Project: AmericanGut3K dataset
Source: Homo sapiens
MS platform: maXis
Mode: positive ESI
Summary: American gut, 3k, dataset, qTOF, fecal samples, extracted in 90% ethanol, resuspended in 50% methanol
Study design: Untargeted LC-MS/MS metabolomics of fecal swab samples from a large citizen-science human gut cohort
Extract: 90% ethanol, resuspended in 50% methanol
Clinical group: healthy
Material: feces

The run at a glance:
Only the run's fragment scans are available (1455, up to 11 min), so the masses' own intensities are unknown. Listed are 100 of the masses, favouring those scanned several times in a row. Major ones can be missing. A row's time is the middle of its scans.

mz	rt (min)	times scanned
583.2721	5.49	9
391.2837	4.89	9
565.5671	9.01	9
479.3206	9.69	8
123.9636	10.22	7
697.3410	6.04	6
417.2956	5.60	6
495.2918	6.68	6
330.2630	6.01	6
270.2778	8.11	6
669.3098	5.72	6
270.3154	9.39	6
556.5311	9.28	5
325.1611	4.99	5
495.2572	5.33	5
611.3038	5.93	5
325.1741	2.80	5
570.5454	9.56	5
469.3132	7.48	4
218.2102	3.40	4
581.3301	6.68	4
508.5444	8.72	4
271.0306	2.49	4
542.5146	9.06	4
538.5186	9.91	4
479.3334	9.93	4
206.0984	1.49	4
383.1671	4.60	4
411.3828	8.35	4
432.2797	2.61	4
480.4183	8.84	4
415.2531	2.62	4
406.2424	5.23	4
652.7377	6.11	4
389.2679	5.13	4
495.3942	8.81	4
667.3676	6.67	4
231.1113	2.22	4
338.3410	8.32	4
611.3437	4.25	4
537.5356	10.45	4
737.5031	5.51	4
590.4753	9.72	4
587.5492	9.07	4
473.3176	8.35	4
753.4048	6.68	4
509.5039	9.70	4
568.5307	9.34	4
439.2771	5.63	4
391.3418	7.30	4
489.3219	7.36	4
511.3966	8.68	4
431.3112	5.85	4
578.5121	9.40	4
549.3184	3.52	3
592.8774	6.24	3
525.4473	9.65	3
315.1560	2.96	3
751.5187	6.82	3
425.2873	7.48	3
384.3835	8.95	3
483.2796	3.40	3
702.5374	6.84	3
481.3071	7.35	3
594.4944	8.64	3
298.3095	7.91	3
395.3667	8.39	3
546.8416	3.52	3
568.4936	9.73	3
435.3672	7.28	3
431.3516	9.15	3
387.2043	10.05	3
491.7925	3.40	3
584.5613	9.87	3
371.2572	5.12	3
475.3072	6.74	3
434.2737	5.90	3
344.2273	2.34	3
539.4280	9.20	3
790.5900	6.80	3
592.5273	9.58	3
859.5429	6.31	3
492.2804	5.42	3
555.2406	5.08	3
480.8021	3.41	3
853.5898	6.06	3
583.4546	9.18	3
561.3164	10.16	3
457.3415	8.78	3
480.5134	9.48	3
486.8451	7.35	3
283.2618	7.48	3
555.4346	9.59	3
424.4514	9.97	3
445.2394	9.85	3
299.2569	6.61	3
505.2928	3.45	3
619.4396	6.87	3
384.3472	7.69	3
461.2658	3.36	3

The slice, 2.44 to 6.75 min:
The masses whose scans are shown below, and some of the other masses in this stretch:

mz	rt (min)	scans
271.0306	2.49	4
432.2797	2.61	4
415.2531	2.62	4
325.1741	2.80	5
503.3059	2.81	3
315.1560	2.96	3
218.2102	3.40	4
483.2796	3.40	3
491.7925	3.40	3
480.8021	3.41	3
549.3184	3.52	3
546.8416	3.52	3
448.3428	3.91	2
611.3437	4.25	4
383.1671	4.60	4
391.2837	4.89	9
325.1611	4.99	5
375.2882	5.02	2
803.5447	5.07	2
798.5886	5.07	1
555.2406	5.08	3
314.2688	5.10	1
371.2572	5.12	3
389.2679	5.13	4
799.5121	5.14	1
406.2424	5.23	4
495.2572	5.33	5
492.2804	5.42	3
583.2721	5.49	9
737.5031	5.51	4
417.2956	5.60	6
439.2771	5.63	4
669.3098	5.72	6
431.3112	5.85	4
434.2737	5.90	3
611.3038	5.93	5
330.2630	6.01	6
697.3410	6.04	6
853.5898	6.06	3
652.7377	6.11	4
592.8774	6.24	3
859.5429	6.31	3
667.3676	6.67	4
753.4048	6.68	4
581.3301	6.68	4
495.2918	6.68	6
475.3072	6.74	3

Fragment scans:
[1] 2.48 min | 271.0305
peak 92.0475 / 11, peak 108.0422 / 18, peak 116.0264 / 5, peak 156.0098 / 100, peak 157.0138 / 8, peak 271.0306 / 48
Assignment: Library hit: sulfamethizole; C9H10N4O2S2; [M+H]+; Cc1nnc(NS(=O)(=O)c2ccc(N)cc2)s1.
Annotated peaks: 108.0422 C4H4N4+•; 116.0264 C3H6N3S+; 156.0098 C4H4N4OS+•; 271.0306 C9H11N4O2S2+ (precursor)

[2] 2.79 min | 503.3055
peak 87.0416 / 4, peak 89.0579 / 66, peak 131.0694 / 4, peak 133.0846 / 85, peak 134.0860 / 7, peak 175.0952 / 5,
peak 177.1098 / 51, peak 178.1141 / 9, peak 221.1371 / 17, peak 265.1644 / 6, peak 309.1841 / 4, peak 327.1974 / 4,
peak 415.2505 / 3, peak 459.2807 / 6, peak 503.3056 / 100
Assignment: [M+H]+, C22H46O12, OCCOCCOCCOCCOCCOCCOCCOCCOCCOCCOCCO, undecaethylene glycol [level 2] Regioisomers cannot be ruled out by MS2.
Annotated peaks: 131.0694 C6H11O3+; 133.0846 C6H13O3+ (*CCOCCOCCO); 175.0952 C8H15O4+; 221.1371 C10H21O5+ (*CCOCCOCCOCCOCCO); 265.1644 C12H25O6+ (*CCOCCOCCOCCOCCOCCO); 459.2807 C20H43O11+ (loss of C2H4O); 503.3056 C22H47O12+ (precursor)

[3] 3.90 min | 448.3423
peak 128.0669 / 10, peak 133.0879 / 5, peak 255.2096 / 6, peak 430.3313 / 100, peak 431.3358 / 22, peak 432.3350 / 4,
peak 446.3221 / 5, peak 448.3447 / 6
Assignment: Ion formula C27H46NO4+; adduct and structure open.
Annotated peaks: 255.2096 C19H27+; 430.3313 C27H44NO3+ (loss of H2O); 448.3447 C27H46NO4+ (precursor)

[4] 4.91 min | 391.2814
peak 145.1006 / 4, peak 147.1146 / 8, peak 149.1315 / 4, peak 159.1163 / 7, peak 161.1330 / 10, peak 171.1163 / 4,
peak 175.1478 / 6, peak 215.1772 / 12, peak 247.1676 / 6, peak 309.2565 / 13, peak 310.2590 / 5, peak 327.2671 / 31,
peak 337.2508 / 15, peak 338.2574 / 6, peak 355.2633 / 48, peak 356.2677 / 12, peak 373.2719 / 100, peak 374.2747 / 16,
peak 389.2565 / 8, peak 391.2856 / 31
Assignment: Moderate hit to 12-Ketolithocholic acid, C1CC(C(C)CCC(=O)O)C2(C)C(=O)CC3C(CCC4CC(O)CCC43C)C12; C24H38O4 as [M+H]+. The formula is firmer than the structure. Could also be 3a,7k-chenodeoxy-cholic-acid (CC(CCC(=O)O)C1CCC2C3C(=O)CC4CC(O)CCC4(C)C3CCC12C).
Annotated peaks: 145.1006 C11H13+; 149.1315 C11H17+; 161.1330 C12H17+; 247.1676 C16H23O2+; 309.2565 C23H33+; 327.2671 C23H35O+ (loss of CH2O2 + H2O); 337.2508 C24H33O+ (loss of 3 H2O); 355.2633 C24H35O2+ (loss of 2 H2O); 373.2719 C24H37O3+ (loss of H2O); 391.2856 C24H39O4+ (precursor)

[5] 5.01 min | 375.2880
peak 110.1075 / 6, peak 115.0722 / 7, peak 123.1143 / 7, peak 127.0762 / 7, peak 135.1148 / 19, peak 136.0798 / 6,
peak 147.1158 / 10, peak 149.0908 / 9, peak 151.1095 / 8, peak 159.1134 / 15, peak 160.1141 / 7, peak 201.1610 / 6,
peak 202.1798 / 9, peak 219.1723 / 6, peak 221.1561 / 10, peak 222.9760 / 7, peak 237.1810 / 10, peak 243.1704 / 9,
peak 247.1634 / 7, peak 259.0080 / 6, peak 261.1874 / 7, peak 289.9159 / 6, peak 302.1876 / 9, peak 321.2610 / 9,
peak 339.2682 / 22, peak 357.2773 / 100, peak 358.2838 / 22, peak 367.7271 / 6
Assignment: Ion formula C24H39O3+; adduct and structure open. Likely class: Steroids and steroid derivatives.
Annotated peaks: 147.1158 C11H15+; 339.2682 C24H35O+ (loss of 2 H2O); 357.2773 C24H37O2+ (loss of H2O); 358.2838 C24H38O2+•

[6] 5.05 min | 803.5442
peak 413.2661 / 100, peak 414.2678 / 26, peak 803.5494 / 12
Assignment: Ion formula C48H76NaO8+; adduct and structure open.

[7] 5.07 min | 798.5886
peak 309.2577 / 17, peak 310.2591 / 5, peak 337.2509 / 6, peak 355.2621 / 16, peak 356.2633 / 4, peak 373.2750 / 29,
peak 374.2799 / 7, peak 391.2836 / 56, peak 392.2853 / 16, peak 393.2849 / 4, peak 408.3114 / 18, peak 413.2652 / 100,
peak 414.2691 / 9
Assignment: Ion formula C48H80NO8+; adduct and structure open. Another ion of the same compound would help confirm this.
Annotated peaks: 309.2577 C23H33+; 337.2509 C24H33O+; 355.2621 C24H35O2+; 391.2836 C24H39O4+; 393.2849 C20H41O7+; 408.3114 C24H42NO4+; 413.2652 C26H37O4+

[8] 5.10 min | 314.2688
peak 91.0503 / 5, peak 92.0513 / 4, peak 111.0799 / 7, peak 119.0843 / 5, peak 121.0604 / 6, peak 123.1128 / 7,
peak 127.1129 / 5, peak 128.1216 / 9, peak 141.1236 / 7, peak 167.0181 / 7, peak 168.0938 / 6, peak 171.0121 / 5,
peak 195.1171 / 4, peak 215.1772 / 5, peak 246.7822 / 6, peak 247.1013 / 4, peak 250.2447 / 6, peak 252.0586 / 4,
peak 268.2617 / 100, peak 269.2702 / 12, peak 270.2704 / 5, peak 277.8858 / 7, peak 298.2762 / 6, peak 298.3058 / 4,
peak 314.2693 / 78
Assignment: Ion formula C18H36NO3+; adduct and structure open.
Annotated peaks: 111.0799 C7H11O+; 119.0843 C9H11+; 268.2617 C17H34NO+ (loss of CH2O2); 314.2693 C18H36NO3+ (precursor)

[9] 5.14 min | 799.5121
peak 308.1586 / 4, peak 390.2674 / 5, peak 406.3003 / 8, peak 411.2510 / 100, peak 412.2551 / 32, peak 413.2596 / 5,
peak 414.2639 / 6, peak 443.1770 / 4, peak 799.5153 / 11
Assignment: Ion formula C48H72NaO8+; adduct and structure open.

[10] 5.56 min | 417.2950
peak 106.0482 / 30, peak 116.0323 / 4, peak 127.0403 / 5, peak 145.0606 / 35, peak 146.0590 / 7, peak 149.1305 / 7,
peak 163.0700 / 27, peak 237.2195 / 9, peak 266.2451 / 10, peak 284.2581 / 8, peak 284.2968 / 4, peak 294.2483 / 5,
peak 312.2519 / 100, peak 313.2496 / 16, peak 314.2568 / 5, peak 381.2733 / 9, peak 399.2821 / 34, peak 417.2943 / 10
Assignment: C21H41N2O6+; most likely C21H40N2O6 as [M+H]+. No structure assigned.
Ranked candidates for C21H40N2O6 [M+H]+: CCCCCCCCCCCCCC(O)CC(=O)NCC(=O)NC(CO)C(=O)O (in silico) 0.20; CC(C)CCCCCCCCCCC(O)CC(=O)NCC(=O)NC(CO)C(=O)O (in silico) 0.04; other 0.76
Annotated peaks: 145.0606 C5H9N2O3+; 146.0590 C9H8NO+; 163.0700 C5H11N2O4+; 237.2195 C16H29O+; 284.2581 C17H34NO2+; 312.2519 C18H34NO3+; 313.2496 C17H33N2O3+; 381.2733 C21H37N2O4+ (loss of 2 H2O); 399.2821 C21H39N2O5+ (loss of H2O); 417.2943 C21H41N2O6+ (precursor)

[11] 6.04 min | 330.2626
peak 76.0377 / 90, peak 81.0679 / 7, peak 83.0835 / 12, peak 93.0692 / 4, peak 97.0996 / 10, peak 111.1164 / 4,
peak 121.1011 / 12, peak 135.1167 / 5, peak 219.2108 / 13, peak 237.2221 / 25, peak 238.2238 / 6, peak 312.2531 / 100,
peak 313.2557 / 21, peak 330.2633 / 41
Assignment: [M+H]+ of 3-hydroxyhexadecanoyl glycine (C18H35NO4); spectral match. CCCCCCCCCCCCCC(O)CC(=O)NCC(=O)O Chain isomers are possible.
Annotated peaks: 93.0692 C7H9+; 111.1164 C8H15+; 121.1011 C9H13+; 135.1167 C10H15+; 219.2108 C16H27+; 237.2221 C16H29O+ (loss of C2H7NO3); 312.2531 C18H34NO3+ (loss of H2O); 330.2633 C18H36NO4+ (precursor)

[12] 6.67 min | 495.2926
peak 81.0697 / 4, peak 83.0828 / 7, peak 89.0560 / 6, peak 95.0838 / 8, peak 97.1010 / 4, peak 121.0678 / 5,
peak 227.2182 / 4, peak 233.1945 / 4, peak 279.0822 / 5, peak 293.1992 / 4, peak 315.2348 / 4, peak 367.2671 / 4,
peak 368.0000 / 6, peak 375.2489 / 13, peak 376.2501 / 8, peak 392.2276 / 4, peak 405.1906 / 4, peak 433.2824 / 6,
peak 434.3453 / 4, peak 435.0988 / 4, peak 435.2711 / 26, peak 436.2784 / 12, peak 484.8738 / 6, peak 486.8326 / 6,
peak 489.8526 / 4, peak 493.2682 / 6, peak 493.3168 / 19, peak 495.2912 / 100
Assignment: Best ion formula, uncertain: C25H44NaO8+.

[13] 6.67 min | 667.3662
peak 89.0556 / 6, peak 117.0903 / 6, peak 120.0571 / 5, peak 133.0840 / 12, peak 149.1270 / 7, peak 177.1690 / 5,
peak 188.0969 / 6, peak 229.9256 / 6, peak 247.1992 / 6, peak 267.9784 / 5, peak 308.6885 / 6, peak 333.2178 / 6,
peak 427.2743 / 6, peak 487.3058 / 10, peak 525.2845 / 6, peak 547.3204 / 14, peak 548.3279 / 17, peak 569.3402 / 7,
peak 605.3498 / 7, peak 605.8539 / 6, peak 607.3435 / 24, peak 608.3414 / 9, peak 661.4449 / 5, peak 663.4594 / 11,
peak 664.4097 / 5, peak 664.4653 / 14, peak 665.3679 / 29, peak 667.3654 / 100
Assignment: Precursor loses C2H4O2 to 607.3435.

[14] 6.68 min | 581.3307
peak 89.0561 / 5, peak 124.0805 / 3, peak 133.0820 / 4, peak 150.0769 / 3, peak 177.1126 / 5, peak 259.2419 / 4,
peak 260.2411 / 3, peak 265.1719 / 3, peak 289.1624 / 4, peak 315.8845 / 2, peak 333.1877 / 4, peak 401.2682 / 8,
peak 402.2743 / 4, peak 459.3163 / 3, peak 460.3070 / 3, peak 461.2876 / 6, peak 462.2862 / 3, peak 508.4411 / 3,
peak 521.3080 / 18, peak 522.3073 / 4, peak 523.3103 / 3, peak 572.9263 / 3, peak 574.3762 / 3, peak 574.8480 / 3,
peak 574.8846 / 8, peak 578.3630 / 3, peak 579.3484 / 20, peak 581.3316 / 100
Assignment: Best ion formula, uncertain: C31H49O10+. A better scan would help confirm this.

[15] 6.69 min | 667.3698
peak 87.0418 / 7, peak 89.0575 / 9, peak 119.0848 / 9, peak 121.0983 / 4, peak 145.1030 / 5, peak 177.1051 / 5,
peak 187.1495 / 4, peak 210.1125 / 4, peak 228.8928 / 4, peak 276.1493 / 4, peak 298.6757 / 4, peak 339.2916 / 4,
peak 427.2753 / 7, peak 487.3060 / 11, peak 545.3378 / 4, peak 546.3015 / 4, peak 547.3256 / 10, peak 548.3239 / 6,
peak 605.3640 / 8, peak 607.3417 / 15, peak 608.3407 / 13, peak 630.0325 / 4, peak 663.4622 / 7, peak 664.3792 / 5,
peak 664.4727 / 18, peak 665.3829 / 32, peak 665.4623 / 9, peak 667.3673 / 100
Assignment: Precursor loses C6H12O6 to 487.3060. Small ions: 119.0848 C9H11+.

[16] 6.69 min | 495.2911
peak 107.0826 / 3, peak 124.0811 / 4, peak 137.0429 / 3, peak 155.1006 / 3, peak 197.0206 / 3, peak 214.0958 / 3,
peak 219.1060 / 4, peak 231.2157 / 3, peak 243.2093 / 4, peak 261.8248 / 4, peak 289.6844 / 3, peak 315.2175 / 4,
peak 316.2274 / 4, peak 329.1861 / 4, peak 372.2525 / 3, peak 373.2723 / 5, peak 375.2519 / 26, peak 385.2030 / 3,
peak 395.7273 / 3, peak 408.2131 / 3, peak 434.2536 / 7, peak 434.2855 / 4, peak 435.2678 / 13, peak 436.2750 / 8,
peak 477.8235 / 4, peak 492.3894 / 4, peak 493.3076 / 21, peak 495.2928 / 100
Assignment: Best ion formula, uncertain: C25H44NaO8+. A better scan would help confirm this.

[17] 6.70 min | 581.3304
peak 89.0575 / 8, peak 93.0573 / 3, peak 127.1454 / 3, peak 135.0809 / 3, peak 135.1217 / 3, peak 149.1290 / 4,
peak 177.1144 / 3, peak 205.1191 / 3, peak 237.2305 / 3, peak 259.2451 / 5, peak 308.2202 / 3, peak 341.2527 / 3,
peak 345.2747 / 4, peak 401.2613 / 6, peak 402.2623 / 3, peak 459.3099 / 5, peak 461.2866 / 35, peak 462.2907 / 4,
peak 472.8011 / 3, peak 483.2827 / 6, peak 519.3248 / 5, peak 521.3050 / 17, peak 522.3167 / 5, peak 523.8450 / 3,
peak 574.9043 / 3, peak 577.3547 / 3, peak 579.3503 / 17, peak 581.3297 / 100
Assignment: Best ion formula, uncertain: C31H49O10+. A better scan would help confirm this.

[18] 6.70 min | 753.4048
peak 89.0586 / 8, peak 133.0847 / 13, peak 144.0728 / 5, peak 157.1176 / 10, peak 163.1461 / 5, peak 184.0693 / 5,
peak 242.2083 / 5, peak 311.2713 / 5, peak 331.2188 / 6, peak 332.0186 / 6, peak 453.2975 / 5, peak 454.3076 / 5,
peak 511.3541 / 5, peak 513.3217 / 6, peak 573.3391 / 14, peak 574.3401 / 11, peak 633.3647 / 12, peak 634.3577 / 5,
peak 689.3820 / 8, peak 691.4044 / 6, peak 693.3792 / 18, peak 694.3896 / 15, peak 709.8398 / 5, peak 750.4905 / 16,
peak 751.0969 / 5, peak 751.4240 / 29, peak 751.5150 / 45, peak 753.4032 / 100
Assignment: Precursor loses C2H4O2 to 693.3792, C6H12O6 to 573.3391. Small ions: 89.0586 C4H9O2+. Possible markers: 89.0586 (polyethylene glycol unit).

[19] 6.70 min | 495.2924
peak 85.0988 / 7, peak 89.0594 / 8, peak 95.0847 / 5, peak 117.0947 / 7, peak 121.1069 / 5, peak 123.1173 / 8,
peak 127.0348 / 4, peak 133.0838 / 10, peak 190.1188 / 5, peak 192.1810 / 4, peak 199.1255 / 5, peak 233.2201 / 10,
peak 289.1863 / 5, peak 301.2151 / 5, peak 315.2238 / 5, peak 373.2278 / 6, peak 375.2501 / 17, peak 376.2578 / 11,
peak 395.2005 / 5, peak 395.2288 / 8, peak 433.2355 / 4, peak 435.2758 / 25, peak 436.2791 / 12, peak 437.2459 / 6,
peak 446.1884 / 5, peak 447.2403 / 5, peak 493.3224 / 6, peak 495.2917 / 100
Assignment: Best ion formula, uncertain: C25H44NaO8+. A better scan would help confirm this.

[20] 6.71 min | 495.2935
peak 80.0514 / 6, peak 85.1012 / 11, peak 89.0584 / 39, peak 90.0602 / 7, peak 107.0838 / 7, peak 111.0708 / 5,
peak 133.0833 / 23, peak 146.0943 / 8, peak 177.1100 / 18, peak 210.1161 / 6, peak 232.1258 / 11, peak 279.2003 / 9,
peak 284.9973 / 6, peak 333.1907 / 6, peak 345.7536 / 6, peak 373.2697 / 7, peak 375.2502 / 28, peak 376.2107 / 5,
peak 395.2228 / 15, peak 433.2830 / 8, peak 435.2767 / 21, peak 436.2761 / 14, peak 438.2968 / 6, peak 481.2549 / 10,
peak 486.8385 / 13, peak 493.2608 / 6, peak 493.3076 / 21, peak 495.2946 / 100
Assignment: Best ion formula, uncertain: C25H44NaO8+. A better scan would help confirm this.

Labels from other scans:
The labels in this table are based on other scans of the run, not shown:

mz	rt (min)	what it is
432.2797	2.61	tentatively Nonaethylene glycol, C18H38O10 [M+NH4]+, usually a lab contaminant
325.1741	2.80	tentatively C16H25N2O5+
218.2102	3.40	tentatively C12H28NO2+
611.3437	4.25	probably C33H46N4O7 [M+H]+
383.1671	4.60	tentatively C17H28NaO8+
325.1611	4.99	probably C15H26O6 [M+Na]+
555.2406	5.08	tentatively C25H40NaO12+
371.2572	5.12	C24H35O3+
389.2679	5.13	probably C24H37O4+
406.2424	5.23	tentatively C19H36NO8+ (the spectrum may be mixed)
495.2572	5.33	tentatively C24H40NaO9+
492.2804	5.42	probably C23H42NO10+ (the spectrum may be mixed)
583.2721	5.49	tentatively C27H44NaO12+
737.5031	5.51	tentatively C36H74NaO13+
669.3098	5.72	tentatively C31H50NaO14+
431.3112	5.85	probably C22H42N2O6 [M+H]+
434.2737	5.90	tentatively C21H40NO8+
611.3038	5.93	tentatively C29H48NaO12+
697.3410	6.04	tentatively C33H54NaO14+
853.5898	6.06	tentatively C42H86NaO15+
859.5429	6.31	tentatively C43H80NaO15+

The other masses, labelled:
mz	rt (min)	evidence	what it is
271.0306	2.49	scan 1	putatively sulfamethizole, C9H10N4O2S2 [M+H]+, often an added standard
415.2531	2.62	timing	probably [M+H]+ of the molecule that gives 432.2797 (tentatively Nonaethylene glycol), usually a lab contaminant
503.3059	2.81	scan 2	putatively undecaethylene glycol, C22H46O12 [M+H]+, usually a lab contaminant
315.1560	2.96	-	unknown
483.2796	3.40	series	probably an ethoxylated polymer, in a series with steps of C2H4O
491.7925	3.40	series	probably an ethoxylated polymer, in a series with steps of C2H4O
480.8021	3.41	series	probably an ethoxylated polymer, in a series with steps of C2H4O
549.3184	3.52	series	probably an ethoxylated polymer, in a series with steps of C2H4O
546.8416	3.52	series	probably an ethoxylated polymer, in a series with steps of C2H4O
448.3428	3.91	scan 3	C27H46NO4+
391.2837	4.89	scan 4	tentatively 12-Ketolithocholic acid or an isomer, C24H38O4 [M+H]+
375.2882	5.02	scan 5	C24H39O3+
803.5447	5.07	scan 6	C48H76NaO8+
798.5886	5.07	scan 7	probably C48H80NO8+
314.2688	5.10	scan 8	C18H36NO3+
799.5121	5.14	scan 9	C48H72NaO8+
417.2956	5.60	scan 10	probably C21H40N2O6 [M+H]+
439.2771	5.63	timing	probably [M+Na]+ of the molecule that gives 417.2956 (C21H40N2O6)
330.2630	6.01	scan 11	putatively 3-hydroxyhexadecanoyl glycine or an isomer, C18H35NO4 [M+H]+
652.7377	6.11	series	probably an ethoxylated polymer, in a series with steps of C2H4O
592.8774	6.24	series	probably an ethoxylated polymer, in a series with steps of C2H4O
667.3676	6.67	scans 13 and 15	unknown
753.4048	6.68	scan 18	unknown
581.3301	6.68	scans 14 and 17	tentatively C31H49O10+
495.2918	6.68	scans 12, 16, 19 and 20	tentatively C25H44NaO8+
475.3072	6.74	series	probably an ethoxylated polymer, in a series with steps of C2H4O

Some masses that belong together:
- At 2.61 min, 2 masses probably come from one molecule, tentatively Nonaethylene glycol (C18H38O10), usually a lab contaminant: 432.2797 [M+NH4]+ and 415.2531 [M+H]+.
- At 5.60 min, 2 masses probably come from one molecule, C21H40N2O6: 417.2956 [M+H]+ and 439.2771 [M+Na]+.